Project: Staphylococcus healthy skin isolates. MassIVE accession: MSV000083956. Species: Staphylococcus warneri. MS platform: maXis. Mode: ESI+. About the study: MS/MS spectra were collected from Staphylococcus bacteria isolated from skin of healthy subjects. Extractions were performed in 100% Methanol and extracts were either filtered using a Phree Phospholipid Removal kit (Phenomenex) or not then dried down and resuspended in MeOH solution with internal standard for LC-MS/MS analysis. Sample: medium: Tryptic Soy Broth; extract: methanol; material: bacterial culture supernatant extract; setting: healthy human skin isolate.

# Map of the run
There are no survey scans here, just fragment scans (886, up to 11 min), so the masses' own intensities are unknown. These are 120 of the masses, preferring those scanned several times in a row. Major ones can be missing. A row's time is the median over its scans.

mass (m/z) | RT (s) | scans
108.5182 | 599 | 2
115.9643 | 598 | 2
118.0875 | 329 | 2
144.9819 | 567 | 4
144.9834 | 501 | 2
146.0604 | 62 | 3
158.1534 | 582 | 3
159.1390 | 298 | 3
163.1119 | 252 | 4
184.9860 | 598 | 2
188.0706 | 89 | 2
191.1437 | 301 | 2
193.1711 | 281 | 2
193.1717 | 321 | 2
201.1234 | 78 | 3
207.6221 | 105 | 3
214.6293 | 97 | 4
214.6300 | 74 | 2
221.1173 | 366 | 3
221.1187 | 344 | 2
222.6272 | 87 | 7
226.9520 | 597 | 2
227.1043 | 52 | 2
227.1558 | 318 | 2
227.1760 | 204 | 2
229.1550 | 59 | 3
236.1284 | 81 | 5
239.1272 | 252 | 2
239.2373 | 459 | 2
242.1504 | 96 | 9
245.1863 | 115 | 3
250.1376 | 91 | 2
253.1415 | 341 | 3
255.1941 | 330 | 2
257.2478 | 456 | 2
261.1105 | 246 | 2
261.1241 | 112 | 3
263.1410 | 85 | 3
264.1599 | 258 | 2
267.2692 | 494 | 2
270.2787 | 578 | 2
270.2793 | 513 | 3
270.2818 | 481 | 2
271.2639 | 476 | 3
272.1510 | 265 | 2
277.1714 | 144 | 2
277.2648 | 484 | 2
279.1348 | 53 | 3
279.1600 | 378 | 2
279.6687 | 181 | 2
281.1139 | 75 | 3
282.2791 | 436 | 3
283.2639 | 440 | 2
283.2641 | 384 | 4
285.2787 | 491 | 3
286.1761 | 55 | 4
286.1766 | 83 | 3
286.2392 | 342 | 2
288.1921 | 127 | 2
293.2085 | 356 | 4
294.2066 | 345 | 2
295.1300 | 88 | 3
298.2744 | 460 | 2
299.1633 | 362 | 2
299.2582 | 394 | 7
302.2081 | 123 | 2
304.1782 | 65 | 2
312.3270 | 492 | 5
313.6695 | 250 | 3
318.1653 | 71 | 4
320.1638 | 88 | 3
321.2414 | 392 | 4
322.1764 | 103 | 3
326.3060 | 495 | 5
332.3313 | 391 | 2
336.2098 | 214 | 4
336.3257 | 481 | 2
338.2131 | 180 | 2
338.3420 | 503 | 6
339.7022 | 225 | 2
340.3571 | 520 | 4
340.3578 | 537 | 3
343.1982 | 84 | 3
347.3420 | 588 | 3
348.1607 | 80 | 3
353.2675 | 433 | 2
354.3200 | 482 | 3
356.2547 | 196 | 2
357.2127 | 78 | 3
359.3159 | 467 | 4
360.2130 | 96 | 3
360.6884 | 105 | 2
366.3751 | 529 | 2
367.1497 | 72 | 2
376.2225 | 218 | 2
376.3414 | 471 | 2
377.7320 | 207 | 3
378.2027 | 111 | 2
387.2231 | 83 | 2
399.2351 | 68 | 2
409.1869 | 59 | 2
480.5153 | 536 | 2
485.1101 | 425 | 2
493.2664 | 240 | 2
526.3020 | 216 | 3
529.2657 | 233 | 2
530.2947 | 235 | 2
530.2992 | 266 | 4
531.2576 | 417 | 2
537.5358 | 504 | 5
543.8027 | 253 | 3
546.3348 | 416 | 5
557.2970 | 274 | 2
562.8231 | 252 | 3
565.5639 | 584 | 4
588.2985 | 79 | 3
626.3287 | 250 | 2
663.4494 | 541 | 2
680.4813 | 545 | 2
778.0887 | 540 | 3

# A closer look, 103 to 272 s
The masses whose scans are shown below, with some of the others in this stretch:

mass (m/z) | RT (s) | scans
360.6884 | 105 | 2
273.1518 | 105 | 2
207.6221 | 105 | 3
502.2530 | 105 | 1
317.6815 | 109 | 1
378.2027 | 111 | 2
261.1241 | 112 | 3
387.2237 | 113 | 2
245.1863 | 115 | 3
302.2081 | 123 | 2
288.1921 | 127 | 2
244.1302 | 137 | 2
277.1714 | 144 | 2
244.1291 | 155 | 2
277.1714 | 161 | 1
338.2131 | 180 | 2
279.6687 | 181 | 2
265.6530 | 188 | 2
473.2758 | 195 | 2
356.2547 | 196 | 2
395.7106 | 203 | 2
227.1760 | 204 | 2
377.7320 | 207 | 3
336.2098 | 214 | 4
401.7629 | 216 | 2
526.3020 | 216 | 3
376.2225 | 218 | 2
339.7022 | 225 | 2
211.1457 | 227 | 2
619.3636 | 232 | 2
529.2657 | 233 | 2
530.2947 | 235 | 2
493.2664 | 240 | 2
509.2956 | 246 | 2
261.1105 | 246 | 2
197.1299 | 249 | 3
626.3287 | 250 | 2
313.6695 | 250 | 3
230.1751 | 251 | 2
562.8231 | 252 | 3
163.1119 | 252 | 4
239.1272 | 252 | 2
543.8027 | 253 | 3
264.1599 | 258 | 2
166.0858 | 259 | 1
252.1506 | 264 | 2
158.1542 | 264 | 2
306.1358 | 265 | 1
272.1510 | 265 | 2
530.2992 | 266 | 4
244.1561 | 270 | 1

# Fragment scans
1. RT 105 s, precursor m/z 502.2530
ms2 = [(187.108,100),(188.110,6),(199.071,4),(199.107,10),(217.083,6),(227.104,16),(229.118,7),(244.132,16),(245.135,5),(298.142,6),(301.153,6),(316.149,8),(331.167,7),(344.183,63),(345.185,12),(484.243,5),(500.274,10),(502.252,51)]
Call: Ranked ion formulas (unconfirmed): C26H36N3O7+ 0.21. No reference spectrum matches.

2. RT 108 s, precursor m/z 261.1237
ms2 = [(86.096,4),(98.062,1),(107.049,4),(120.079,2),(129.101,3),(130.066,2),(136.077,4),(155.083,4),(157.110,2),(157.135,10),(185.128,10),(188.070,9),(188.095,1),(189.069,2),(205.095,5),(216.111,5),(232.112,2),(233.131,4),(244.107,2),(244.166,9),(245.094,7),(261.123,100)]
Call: Ion C14H17N2O3+, likely [M+H]+ of C14H16N2O3; structure open. (p = 0.71).
Peak assignments:
  86.096: C5H12N+
  107.049: C7H7O+
  120.079: C8H10N+
  129.101: C6H13N2O+
  130.066: C9H8N+
  136.077: C8H10NO+
  155.083: C7H11N2O2+
  188.070: C11H10NO2+ (loss of C3H7NO)
  205.095: C11H13N2O2+ (loss of C3H4O)
  233.131: C13H17N2O2+ (loss of CO)
  245.094: C13H13N2O3+ (loss of CH4)
  261.123: C14H17N2O3+ precursor
Chance of each structure for C14H16N2O3 [M+H]+:
  cyclo(tyrosyl-prolyl), O=C1NC(Cc2ccc(O)cc2)C(=O)N2CCCC12 (0.16)
  not listed (0.84)

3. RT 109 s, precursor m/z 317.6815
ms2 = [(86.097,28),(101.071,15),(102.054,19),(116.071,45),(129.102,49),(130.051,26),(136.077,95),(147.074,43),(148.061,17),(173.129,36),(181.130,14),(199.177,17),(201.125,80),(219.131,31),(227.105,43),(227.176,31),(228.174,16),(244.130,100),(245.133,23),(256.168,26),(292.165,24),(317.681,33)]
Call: Small ions: 116.071 C5H10NO2+, 102.054 C4H8NO2+, 101.071 C4H9N2O+, 86.097 C5H12N+. Formula: undetermined. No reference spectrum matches.

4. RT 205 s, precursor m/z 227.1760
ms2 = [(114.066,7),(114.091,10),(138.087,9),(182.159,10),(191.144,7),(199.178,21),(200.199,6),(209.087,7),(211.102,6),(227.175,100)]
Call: Ion formula C12H23N2O2+; adduct and structure open. A better scan would help confirm this.

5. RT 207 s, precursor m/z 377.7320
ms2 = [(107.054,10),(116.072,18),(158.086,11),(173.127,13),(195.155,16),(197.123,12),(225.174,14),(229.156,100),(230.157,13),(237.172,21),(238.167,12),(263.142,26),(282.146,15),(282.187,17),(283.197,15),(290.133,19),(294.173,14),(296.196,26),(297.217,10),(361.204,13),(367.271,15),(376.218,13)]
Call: Small ions: 116.072 C5H10NO2+. Formula: undetermined. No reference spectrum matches.

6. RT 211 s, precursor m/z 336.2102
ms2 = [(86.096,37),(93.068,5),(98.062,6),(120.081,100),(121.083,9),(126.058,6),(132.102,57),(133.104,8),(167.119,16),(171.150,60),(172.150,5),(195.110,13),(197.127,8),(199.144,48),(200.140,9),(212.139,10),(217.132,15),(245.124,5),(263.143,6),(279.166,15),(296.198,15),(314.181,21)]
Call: Small ions: 98.062 C5H8NO+, 86.096 C5H12N+. Formula: undetermined. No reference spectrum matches.

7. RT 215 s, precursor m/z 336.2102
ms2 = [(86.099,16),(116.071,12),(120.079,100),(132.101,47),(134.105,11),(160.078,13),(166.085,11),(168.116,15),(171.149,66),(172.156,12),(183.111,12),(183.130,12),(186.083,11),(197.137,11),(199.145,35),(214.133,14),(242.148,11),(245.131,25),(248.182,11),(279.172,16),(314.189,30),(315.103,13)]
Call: Small ions: 116.071 C5H10NO2+. Formula: undetermined. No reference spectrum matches.

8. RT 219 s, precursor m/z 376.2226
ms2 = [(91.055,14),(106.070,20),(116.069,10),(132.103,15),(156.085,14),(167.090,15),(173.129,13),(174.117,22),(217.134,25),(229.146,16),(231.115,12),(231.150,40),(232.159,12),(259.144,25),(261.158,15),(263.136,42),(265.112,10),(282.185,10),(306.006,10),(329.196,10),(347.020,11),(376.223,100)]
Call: Tentative composition C20H30N3O4+. (p = 0.86). Class: Carboxylic acids and derivatives. A better scan would help confirm this.
Peak assignments:
  91.055: C7H7+
  116.069: C5H10NO2+
  132.103: C6H14NO2+
  173.129: C8H17N2O2+
  217.134: C13H17N2O+
  231.150: C14H19N2O+
  259.144: C15H19N2O2+
  261.158: C15H21N2O2+
  263.136: C14H19N2O3+
  282.185: C19H24NO+ (loss of CH6N2O3)
  376.223: C20H30N3O4+ precursor

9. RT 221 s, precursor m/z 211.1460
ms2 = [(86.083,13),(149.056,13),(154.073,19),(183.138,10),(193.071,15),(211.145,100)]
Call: Tentative composition C11H19N2O2+. A better scan would help confirm this.

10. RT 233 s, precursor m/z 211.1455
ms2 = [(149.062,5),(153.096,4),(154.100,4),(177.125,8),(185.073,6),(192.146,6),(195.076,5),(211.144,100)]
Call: Tentative composition C11H19N2O2+. A better scan would help confirm this.

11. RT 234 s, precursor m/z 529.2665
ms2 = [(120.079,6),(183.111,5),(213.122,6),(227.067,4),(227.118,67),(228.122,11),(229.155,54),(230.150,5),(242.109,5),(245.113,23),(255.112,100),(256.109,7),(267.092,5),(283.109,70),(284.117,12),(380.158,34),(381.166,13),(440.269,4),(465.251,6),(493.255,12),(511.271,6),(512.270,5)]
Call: Tentative composition C27H37N4O7+. Another ion of the same compound would help confirm this. (p = 0.72).
Peak assignments:
  183.111: C9H15N2O2+
  213.122: C10H17N2O3+
  227.067: C9H11N2O5+
  227.118: C14H15N2O+
  229.155: C11H21N2O3+
  230.150: C10H20N3O3+
  245.113: C10H17N2O5+
  255.112: C15H15N2O2+
  284.117: C19H14N3+
  380.158: C21H22N3O4+
  465.251: C26H33N4O4+ (loss of CH2O2 + H2O)

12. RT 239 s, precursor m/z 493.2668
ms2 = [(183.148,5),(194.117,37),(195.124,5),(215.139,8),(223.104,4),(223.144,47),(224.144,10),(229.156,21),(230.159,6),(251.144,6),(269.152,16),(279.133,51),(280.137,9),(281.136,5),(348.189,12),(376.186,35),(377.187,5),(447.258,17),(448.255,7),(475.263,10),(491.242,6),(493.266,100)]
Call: Ion C24H37N4O7+, likely [M+H]+ of C24H36N4O7; structure open. (p = 0.83).
Peak assignments:
  183.148: C10H19N2O+
  194.117: C11H16NO2+
  215.139: C10H19N2O3+
  223.104: C6H15N4O5+
  223.144: C12H19N2O2+
  251.144: C18H19O+
  279.133: C14H19N2O4+
  376.186: C19H26N3O5+
  447.258: C23H35N4O5+ (loss of CH2O2)
  493.266: C24H37N4O7+ precursor

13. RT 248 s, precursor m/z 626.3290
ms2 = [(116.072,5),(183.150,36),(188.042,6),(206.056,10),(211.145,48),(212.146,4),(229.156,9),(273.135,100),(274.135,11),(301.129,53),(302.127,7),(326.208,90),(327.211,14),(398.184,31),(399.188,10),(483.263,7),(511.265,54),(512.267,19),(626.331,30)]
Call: Ion C31H44N7O7+, likely [M+H]+ of C31H43N7O7; structure open. (p = 0.73).
Peak assignments:
  116.072: C5H10NO2+
  183.150: C10H19N2O+
  206.056: C9H8N3O3+
  211.145: C11H19N2O2+
  398.184: C20H24N5O4+
  483.263: C26H35N4O5+
  626.331: C31H44N7O7+ precursor

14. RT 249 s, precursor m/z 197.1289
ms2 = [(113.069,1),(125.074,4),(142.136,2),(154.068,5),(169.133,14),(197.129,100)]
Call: Tentative composition C10H17N2O2+. (p = 0.62).
Peak assignments:
  113.069: C5H9N2O+ (loss of C5H8O)
  169.133: C9H17N2O+ (loss of CO)
  197.129: C10H17N2O2+ precursor

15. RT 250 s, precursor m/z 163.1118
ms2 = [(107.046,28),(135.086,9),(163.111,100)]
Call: Ion formula C11H15O+; adduct and structure open. A better scan would help confirm this.

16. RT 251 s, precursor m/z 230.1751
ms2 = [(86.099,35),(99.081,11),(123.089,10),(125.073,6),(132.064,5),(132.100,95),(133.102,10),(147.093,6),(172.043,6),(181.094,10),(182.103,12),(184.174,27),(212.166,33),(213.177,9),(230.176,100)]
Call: Ion C12H24NO3+, likely [M+H]+ of C12H23NO3; structure open. (p = 0.92). Class: Carboxylic acids and derivatives. A better scan would help confirm this.
Peak assignments:
  99.081: C6H11O+
  132.064: C5H10NO3+ (loss of C7H14)
  132.100: C6H14NO2+ (loss of C6H10O)
  212.166: C12H22NO2+ (loss of H2O)
  230.176: C12H24NO3+ precursor

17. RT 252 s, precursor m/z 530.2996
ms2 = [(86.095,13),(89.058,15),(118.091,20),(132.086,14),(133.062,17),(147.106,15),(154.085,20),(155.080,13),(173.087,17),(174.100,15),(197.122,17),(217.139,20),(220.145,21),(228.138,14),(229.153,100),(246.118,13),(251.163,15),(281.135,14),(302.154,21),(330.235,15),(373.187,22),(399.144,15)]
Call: Small ions: 89.058 C4H9O2+, 86.095 C5H12N+. Formula: undetermined. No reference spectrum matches.

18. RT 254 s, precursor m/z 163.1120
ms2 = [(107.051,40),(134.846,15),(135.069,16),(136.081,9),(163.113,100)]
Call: Ion C11H15O+, likely [M+H]+ of C11H14O; structure open. A better scan would help confirm this. (p = 0.74).
Peak assignments:
  107.051: C7H7O+ (loss of C4H8)
  163.113: C11H15O+ precursor
Chance of each structure for C11H14O [M+H]+:
  2-polyprenylphenol, CC(C)=CCc1ccccc1O (0.07)
  4-(2,2-dimethylcyclopropyl)phenol, CC1(C)CC1c1ccc(O)cc1 (0.03)
  not listed (0.90)

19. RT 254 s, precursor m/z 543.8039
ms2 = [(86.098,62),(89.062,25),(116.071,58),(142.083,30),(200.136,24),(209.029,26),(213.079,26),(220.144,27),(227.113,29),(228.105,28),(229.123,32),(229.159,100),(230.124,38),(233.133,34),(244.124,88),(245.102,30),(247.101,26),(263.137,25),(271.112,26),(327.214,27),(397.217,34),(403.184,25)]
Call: Small ions: 116.071 C5H10NO2+, 86.098 C5H12N+. Formula: undetermined. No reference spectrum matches.

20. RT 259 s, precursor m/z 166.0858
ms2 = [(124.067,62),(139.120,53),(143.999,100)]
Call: Tentative composition C9H12NO2+. Much of the strong signal is not assigned to this ion.

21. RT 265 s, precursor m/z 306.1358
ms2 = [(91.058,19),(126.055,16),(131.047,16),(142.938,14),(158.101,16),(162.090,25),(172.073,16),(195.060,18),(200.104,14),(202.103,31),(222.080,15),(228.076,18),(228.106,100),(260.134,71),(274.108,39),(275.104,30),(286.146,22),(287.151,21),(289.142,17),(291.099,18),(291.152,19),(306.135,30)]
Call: Tentative composition C16H20NO5+. A better scan would help confirm this. Much of the strong signal is not assigned to this ion.

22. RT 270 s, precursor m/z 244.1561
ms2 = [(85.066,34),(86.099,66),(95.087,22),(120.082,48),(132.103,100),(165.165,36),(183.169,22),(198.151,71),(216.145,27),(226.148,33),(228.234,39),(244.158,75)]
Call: Mass differences fit CH2O2 to 198.151. Small ions: 165.165 C12H21+, 95.087 C7H11+, 85.066 C5H9O+. Formula: undetermined. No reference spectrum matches.

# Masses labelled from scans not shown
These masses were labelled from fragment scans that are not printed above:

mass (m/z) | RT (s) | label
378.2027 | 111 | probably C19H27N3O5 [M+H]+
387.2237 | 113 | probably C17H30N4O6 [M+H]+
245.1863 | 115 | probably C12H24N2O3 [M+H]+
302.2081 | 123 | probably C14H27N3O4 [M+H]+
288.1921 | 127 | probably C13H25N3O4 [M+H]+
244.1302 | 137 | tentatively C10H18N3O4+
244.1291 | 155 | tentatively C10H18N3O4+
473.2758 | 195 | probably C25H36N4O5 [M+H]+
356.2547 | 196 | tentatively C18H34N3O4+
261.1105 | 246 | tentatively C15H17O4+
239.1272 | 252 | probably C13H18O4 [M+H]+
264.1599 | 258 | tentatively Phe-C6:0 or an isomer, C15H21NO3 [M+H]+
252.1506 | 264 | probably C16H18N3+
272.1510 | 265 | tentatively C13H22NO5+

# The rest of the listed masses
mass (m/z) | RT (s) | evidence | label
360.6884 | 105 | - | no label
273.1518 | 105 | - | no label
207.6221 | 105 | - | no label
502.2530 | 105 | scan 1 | no label
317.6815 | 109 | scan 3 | no label
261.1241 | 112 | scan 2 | probably C14H16N2O3 [M+H]+
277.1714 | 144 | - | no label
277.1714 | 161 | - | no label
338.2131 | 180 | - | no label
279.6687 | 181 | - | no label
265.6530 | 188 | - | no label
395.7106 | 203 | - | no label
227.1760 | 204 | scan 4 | probably C12H23N2O2+
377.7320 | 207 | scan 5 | no label
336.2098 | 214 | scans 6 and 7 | no label
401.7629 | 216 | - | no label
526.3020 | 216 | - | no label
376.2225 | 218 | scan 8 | tentatively C20H30N3O4+
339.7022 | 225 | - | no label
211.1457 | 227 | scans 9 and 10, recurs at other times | tentatively C11H19N2O2+ (perhaps background, or a peak's tail)
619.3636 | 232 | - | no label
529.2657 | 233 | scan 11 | tentatively C27H37N4O7+
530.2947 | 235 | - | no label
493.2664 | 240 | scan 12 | probably C24H36N4O7 [M+H]+
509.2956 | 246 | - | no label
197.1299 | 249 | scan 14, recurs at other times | tentatively C10H17N2O2+ (perhaps background, or a peak's tail)
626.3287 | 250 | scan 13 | probably C31H43N7O7 [M+H]+
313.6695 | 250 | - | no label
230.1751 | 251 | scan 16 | probably C12H23NO3 [M+H]+
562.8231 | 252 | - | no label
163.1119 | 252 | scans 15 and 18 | probably C11H14O [M+H]+
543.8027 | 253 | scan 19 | no label
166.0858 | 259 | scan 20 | tentatively C9H12NO2+ (the spectrum may be mixed)
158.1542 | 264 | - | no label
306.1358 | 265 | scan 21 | tentatively C16H20NO5+ (the spectrum may be mixed)
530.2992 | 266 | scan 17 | no label
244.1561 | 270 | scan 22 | no label